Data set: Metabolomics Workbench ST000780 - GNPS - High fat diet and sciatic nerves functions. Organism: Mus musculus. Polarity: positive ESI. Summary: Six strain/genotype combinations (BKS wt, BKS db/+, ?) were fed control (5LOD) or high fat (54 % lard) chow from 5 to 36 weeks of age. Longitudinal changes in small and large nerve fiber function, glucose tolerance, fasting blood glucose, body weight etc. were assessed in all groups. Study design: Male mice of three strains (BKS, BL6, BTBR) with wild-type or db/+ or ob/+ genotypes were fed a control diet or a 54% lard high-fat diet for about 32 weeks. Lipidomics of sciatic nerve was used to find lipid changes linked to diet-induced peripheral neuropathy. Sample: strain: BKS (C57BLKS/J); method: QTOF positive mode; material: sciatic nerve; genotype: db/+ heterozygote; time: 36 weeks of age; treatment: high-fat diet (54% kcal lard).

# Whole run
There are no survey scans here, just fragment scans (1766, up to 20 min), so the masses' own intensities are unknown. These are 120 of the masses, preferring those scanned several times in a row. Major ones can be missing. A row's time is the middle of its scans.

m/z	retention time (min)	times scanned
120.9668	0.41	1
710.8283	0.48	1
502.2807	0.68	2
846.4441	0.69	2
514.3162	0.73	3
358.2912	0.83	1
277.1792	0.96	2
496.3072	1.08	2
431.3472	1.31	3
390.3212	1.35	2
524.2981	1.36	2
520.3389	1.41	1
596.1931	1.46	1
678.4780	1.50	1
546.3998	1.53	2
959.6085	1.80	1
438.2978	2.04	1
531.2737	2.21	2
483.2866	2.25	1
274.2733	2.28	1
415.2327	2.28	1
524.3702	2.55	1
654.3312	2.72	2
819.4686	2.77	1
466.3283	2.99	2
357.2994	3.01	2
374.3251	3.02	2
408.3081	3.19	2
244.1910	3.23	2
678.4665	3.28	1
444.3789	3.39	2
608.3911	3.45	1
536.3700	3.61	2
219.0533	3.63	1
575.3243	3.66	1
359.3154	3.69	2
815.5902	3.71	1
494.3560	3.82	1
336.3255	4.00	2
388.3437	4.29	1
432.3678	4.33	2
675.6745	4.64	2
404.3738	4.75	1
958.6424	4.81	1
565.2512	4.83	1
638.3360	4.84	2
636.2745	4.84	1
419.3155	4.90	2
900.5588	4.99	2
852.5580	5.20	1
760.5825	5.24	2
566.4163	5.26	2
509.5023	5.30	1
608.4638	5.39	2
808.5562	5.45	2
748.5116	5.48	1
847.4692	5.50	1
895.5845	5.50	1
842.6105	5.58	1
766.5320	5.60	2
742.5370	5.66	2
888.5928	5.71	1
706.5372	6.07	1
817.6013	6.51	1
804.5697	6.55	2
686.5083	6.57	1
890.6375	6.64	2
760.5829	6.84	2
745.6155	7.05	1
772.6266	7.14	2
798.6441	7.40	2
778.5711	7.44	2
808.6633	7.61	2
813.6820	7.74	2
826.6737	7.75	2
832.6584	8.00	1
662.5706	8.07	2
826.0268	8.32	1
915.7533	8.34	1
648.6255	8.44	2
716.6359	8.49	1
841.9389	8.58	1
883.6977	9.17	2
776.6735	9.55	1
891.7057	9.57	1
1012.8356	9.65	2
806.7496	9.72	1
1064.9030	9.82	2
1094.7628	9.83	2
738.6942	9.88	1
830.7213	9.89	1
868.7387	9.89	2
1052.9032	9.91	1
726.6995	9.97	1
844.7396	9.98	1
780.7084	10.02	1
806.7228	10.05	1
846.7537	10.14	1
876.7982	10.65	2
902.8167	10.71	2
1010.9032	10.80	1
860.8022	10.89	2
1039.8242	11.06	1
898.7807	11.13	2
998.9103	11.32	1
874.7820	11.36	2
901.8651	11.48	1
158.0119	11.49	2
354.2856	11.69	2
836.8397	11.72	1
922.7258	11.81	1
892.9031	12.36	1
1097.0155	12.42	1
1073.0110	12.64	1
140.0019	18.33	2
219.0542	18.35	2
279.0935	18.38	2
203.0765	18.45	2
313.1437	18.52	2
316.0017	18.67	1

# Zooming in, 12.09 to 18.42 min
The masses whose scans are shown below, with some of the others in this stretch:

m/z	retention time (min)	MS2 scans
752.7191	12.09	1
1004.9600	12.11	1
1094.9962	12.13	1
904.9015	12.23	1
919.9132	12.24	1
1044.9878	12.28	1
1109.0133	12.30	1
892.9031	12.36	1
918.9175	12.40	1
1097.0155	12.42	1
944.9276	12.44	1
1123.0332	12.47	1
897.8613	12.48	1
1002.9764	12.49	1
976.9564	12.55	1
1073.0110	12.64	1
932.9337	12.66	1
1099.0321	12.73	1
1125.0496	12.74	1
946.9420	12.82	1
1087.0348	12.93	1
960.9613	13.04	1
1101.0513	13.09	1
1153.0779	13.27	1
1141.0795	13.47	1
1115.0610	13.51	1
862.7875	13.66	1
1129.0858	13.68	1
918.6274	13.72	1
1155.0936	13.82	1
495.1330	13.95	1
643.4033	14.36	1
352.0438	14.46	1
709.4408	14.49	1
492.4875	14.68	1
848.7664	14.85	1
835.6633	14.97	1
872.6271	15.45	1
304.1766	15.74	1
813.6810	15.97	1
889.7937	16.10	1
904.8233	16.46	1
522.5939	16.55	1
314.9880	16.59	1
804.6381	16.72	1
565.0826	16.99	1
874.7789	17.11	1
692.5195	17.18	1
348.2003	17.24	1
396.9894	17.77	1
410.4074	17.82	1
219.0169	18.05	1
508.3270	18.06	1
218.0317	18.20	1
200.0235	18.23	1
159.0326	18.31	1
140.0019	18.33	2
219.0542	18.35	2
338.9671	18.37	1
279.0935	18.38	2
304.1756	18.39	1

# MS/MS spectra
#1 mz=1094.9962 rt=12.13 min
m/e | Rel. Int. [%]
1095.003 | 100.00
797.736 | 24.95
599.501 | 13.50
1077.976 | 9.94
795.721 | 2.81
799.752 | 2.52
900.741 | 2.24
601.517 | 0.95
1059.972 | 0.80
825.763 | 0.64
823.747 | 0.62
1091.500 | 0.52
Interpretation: Tentative composition C71H132NO6+.
Peaks: m/z 795.721 C53H95O4+; m/z 797.736 C53H97O4+; m/z 799.752 C53H99O4+; m/z 1077.976 C71H129O6+; m/z 1095.003 precursor

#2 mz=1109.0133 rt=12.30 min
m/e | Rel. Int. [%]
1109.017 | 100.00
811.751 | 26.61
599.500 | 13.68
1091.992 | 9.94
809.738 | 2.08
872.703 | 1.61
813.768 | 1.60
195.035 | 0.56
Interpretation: Ion C72H134NO6+, likely [M+NH4]+ of C72H130O6; structure open. (p = 0.90). Class: Glycerolipids.
Peaks: m/z 809.738 C54H97O4+; m/z 811.751 C54H99O4+; m/z 813.768 C54H101O4+; m/z 1091.992 C72H131O6+; m/z 1109.017 precursor

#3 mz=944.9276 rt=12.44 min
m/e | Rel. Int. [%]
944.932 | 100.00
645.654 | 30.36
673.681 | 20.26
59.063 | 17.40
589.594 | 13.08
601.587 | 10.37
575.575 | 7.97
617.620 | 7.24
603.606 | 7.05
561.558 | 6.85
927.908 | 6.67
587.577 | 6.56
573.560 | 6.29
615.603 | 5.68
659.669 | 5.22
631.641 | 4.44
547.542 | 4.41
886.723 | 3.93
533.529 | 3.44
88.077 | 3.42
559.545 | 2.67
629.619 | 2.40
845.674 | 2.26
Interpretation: Losses from the precursor: NH3 to 927.908. Small ions: 88.077 C4H10NO+. No confident formula. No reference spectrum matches.

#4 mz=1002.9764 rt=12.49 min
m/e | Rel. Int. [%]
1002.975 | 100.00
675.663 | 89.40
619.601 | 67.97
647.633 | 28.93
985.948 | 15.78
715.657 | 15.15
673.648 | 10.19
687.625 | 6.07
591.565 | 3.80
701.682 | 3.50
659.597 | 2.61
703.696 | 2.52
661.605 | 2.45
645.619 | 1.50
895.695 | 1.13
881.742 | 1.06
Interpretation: Ion C65H128NO5+, likely [M+NH4]+ of C65H124O5; structure open. (p = 0.93).
Peaks: m/z 619.601 C41H79O3+; m/z 647.633 C43H83O3+; m/z 673.648 C45H85O3+; m/z 675.663 C45H87O3+; m/z 985.948 C65H125O5+; m/z 1002.975 precursor

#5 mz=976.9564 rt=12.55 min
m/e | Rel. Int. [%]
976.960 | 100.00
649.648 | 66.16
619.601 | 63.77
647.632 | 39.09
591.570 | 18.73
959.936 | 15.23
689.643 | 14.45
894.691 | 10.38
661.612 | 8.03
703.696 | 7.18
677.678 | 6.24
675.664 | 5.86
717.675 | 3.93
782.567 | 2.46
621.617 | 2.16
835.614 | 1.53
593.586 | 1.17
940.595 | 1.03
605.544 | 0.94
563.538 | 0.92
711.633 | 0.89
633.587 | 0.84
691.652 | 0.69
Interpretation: Tentative composition C63H126NO5+.
Peaks: m/z 591.570 C39H75O3+; m/z 619.601 C41H79O3+; m/z 647.632 C43H83O3+; m/z 649.648 C43H85O3+; m/z 675.664 C45H87O3+; m/z 677.678 C45H89O3+; m/z 703.696 C47H91O3+; m/z 959.936 C63H123O5+; m/z 976.960 precursor

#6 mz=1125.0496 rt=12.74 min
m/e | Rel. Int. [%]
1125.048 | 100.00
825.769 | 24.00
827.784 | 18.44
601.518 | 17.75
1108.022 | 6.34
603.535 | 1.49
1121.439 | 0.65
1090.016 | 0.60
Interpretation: Tentative composition C73H138NO6+.
Peaks: m/z 825.769 C55H101O4+; m/z 827.784 C55H103O4+; m/z 1108.022 C73H135O6+; m/z 1125.048 precursor

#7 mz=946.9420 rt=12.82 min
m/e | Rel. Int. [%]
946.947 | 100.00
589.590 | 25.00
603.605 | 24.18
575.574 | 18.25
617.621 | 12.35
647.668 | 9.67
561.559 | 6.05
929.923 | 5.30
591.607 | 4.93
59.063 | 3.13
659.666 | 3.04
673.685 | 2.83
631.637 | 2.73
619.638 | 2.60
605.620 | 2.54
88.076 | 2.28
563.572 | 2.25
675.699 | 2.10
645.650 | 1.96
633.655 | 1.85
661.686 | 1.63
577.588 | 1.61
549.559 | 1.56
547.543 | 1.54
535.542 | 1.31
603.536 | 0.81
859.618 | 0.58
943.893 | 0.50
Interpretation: Losses from the precursor: NH3 to 929.923. Small ions: 88.076 C4H10NO+. No confident formula. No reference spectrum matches.

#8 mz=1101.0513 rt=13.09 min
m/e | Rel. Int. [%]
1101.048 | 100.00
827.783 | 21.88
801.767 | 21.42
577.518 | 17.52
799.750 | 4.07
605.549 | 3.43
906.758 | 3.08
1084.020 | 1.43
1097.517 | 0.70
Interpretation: Tentative composition C71H138NO6+.
Peaks: m/z 799.750 C53H99O4+; m/z 801.767 C53H101O4+; m/z 827.783 C55H103O4+; m/z 1084.020 C71H135O6+; m/z 1101.048 precursor

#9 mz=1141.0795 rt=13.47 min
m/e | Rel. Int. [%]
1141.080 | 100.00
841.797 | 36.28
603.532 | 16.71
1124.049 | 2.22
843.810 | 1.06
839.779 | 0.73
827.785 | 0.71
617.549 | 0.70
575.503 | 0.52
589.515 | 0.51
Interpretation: Tentative composition C74H142NO6+.
Peaks: m/z 841.797 C56H105O4+; m/z 1141.080 precursor

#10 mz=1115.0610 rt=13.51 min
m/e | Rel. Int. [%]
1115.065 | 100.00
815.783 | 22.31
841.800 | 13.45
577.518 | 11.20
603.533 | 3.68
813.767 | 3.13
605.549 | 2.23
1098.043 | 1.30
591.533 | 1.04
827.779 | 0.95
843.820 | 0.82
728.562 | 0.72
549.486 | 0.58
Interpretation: Ion C72H140NO6+, likely [M+NH4]+ of C72H136O6; structure open. (p = 0.78).
Peaks: m/z 813.767 C54H101O4+; m/z 815.783 C54H103O4+; m/z 841.800 C56H105O4+; m/z 1098.043 C72H137O6+; m/z 1115.065 precursor

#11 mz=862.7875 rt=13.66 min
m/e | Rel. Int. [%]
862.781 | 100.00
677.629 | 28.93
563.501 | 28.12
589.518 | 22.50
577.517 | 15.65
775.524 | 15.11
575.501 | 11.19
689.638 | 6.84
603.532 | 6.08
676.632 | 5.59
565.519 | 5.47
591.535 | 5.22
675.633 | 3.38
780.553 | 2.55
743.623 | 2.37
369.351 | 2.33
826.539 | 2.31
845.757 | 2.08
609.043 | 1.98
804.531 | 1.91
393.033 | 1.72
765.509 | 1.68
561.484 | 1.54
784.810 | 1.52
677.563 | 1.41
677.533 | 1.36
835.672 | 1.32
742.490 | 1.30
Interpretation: The ion is C54H104NO6+. (p = 0.99). Class: Glycerolipids.
Peaks: m/z 369.351 C27H45+; m/z 561.484 C36H65O4+; m/z 563.501 C36H67O4+; m/z 565.519 C36H69O4+; m/z 575.501 C37H67O4+; m/z 577.517 C37H69O4+; m/z 589.518 C38H69O4+; m/z 591.535 C38H71O4+; m/z 603.532 C39H71O4+; m/z 675.633 C44H83O4+; m/z 845.757 C54H101O6+; m/z 862.781 precursor

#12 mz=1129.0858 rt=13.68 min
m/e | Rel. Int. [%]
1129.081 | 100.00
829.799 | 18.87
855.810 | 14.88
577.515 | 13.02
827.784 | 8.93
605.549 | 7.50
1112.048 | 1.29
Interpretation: The ion is C73H142NO6+. (p = 0.99). Class: Glycerolipids.
Peaks: m/z 827.784 C55H103O4+; m/z 829.799 C55H105O4+; m/z 1129.081 precursor

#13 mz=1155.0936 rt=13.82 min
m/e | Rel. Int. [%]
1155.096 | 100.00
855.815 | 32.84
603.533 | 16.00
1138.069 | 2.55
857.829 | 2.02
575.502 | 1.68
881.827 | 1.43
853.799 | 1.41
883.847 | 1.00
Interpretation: Ion C75H144NO6+, likely [M+NH4]+ of C75H140O6; structure open. (p = 0.96). Class: Glycerolipids.
Peaks: m/z 853.799 C57H105O4+; m/z 855.815 C57H107O4+; m/z 857.829 C57H109O4+; m/z 881.827 C59H109O4+; m/z 1138.069 C75H141O6+; m/z 1155.096 precursor

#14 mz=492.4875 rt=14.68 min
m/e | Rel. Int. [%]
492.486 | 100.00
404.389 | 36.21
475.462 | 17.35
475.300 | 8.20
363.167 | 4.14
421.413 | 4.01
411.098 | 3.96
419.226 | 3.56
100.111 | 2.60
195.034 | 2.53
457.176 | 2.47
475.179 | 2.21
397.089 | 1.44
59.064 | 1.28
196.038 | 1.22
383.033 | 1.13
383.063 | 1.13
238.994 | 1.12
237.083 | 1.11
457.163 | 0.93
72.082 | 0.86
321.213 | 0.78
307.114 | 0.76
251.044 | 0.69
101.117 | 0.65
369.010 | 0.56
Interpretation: Losses from the precursor: NH3 to 475.462. Tentative formulas, best first: C31H62N3O+, score 0.93. Top candidate: [M+H]+ of C31H61N3O. Under C31H62N3O+: assigned product ions: 475.462 C31H59N2O+, 421.413 C27H53N2O+, 404.389 C27H50NO+, 100.111 C6H14N+. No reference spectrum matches.

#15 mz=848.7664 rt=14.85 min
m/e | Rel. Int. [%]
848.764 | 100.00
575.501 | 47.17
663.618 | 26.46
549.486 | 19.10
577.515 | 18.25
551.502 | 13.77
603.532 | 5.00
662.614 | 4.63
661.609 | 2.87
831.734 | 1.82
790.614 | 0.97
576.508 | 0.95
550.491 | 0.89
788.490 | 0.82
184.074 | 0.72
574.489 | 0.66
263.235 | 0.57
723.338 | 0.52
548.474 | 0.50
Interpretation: The ion is C53H102NO6+. (p = 1.00). Class: Glycerolipids.
Peaks: m/z 549.486 C35H65O4+; m/z 551.502 C35H67O4+; m/z 575.501 C37H67O4+; m/z 577.515 C37H69O4+; m/z 603.532 C39H71O4+; m/z 661.609 C43H81O4+; m/z 662.614 C42H80NO4+; m/z 848.764 precursor

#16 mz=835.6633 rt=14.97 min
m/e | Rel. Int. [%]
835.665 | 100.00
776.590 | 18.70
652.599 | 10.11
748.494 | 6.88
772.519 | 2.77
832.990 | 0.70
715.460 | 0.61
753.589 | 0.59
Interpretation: [M+Na]+ of SM 42:2;O2, C47H93N2O6P. (p = 0.94).
Peaks: m/z 776.590 C44H84NNaO6P+; m/z 835.665 precursor

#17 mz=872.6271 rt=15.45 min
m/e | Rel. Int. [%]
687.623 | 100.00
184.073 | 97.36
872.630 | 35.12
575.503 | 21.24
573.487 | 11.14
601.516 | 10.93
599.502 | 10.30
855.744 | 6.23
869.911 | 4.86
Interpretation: [M+H]+ of PS 42:2, C48H90NO10P. (p = 0.91).
Peaks: m/z 184.073 C5H15NO4P+; m/z 573.487 C37H65O4+; m/z 575.503 C37H67O4+; m/z 599.502 C39H67O4+; m/z 872.630 precursor

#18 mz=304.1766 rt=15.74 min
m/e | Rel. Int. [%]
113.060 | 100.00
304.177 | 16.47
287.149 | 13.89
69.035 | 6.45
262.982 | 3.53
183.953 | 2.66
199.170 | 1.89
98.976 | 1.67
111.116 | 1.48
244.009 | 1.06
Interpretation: Ion C14H26NO6+, likely [M+NH4]+ of C14H22O6; structure open. (p = 0.97). Class: Carboxylic acids and derivatives.
Possible structures for C14H22O6 [M+NH4]+ (probability): C=C(C)C(=O)OCCOCCOCCOC(=O)C(=C)C 55%; something else 45%
Peaks: m/z 113.060 C6H9O2+; m/z 287.149 C14H23O6+; m/z 304.177 precursor

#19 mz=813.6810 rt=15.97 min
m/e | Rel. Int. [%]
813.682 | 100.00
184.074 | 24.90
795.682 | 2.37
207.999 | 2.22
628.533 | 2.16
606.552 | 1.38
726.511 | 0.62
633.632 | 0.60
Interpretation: [M+H]+ of SM 42:2;O2, C47H93N2O6P (rule-based lipid annotation). Sum composition; the individual chains are not resolved.
Peaks: m/z 184.074 C5H15NO4P+; m/z 813.682 precursor

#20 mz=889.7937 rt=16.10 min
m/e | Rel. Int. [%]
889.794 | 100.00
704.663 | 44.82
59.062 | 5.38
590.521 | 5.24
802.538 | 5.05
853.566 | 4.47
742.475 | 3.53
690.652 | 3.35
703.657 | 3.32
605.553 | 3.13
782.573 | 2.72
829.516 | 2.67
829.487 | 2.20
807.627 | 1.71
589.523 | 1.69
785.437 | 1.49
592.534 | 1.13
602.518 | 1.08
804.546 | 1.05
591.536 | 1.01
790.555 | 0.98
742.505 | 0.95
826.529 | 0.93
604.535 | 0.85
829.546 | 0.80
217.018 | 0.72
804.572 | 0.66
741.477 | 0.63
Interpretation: Tentative composition C55H105N2O6+. Another ion of the same compound would help confirm this.

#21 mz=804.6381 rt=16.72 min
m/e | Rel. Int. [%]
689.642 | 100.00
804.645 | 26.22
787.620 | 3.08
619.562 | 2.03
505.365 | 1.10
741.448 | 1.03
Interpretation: The ion is C45H91NO8P+. (p = 1.00) Class: Glycerophospholipids.

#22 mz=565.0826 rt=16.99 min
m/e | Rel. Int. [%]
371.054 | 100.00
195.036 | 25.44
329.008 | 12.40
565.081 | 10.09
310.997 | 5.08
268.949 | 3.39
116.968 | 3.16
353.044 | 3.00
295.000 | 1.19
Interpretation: Tentative formulas, best first: C27H22N2O8PS+, score 0.10. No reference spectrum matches.

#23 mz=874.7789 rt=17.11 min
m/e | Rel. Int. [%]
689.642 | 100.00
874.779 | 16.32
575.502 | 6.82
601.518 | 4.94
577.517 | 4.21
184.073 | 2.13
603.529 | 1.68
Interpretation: Ion C55H104NO6+, likely [M+NH4]+ of C55H100O6; structure open. (p = 0.95). Class: Glycerolipids.
Peaks: m/z 575.502 C37H67O4+; m/z 577.517 C37H69O4+; m/z 601.518 C39H69O4+; m/z 689.642 C45H85O4+; m/z 874.779 precursor

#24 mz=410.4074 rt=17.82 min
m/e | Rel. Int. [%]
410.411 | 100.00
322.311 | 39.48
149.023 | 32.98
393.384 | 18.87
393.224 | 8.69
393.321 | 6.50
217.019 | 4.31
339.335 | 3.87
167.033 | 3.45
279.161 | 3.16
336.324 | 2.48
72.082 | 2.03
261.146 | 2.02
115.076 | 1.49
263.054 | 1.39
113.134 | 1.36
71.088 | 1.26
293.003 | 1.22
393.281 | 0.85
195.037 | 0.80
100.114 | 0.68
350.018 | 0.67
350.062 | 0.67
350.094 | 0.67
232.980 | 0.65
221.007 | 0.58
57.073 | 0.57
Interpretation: Ion C25H52N3O+, likely [M+H]+ of C25H51N3O; structure open. (p = 0.98). Class: Carboximidic acids and derivatives.
Peaks: m/z 322.311 C21H40NO+; m/z 336.324 C22H42NO+; m/z 393.384 C25H49N2O+; m/z 410.411 precursor

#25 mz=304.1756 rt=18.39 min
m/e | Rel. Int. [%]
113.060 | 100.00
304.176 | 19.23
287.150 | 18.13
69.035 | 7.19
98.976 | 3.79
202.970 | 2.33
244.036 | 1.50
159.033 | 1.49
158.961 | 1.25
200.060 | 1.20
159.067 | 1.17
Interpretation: Ion C14H26NO6+, likely [M+NH4]+ of C14H22O6; structure open. (p = 0.97). Class: Carboxylic acids and derivatives.
Possible structures for C14H22O6 [M+NH4]+ (probability): C=C(C)C(=O)OCCOCCOCCOC(=O)C(=C)C 55%; something else 45%
Peaks: m/z 113.060 C6H9O2+; m/z 287.150 C14H23O6+; m/z 304.176 precursor

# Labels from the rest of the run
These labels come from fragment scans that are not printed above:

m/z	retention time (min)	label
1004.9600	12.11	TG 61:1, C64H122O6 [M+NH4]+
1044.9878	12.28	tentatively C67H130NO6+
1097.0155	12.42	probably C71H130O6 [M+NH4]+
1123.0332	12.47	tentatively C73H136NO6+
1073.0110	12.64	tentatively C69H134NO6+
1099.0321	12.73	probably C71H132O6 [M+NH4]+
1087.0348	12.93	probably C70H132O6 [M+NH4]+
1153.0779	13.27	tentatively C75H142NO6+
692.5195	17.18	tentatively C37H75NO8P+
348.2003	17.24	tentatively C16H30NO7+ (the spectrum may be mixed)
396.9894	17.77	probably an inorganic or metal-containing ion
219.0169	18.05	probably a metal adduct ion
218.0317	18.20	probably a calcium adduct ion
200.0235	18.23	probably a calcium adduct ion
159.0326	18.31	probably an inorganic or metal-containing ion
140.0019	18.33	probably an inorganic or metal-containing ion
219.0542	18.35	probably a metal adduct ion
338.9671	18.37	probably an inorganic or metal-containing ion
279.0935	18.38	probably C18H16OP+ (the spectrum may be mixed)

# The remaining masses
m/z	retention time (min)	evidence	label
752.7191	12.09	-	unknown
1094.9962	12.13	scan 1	tentatively C71H132NO6+
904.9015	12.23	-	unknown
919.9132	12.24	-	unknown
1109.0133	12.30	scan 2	probably C72H130O6 [M+NH4]+
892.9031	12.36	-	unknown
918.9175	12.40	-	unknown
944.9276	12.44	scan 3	unknown
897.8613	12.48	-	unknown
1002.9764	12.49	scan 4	probably C65H124O5 [M+NH4]+
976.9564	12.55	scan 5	tentatively C63H126NO5+
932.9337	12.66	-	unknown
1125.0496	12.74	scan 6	tentatively C73H138NO6+
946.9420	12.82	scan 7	unknown
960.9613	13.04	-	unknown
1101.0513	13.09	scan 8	tentatively C71H138NO6+
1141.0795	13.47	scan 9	tentatively C74H142NO6+
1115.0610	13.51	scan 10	probably C72H136O6 [M+NH4]+
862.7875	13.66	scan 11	C54H104NO6+
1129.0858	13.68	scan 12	C73H142NO6+
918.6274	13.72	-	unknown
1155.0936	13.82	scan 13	probably C75H140O6 [M+NH4]+
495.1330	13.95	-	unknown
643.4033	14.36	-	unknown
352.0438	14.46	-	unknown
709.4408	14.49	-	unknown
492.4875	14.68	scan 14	unknown
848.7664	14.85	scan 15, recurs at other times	C53H102NO6+ (perhaps background, or a peak's tail)
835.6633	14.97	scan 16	SM 42:2;O2, C47H93N2O6P [M+Na]+
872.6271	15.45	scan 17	PS 42:2, C48H90NO10P [M+H]+
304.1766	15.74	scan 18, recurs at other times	probably C14H22O6 [M+NH4]+ (perhaps background, or a peak's tail)
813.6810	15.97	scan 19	SM 42:2;O2, C47H93N2O6P [M+H]+
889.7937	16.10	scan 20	tentatively C55H105N2O6+
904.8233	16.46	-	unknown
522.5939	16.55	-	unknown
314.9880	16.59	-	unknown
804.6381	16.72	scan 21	C45H91NO8P+
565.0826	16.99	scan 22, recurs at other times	unknown (perhaps background, or a peak's tail)
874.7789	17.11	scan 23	probably C55H100O6 [M+NH4]+
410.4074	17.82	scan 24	probably C25H51N3O [M+H]+
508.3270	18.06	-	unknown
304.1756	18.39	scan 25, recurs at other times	probably C14H22O6 [M+NH4]+ (perhaps background, or a peak's tail)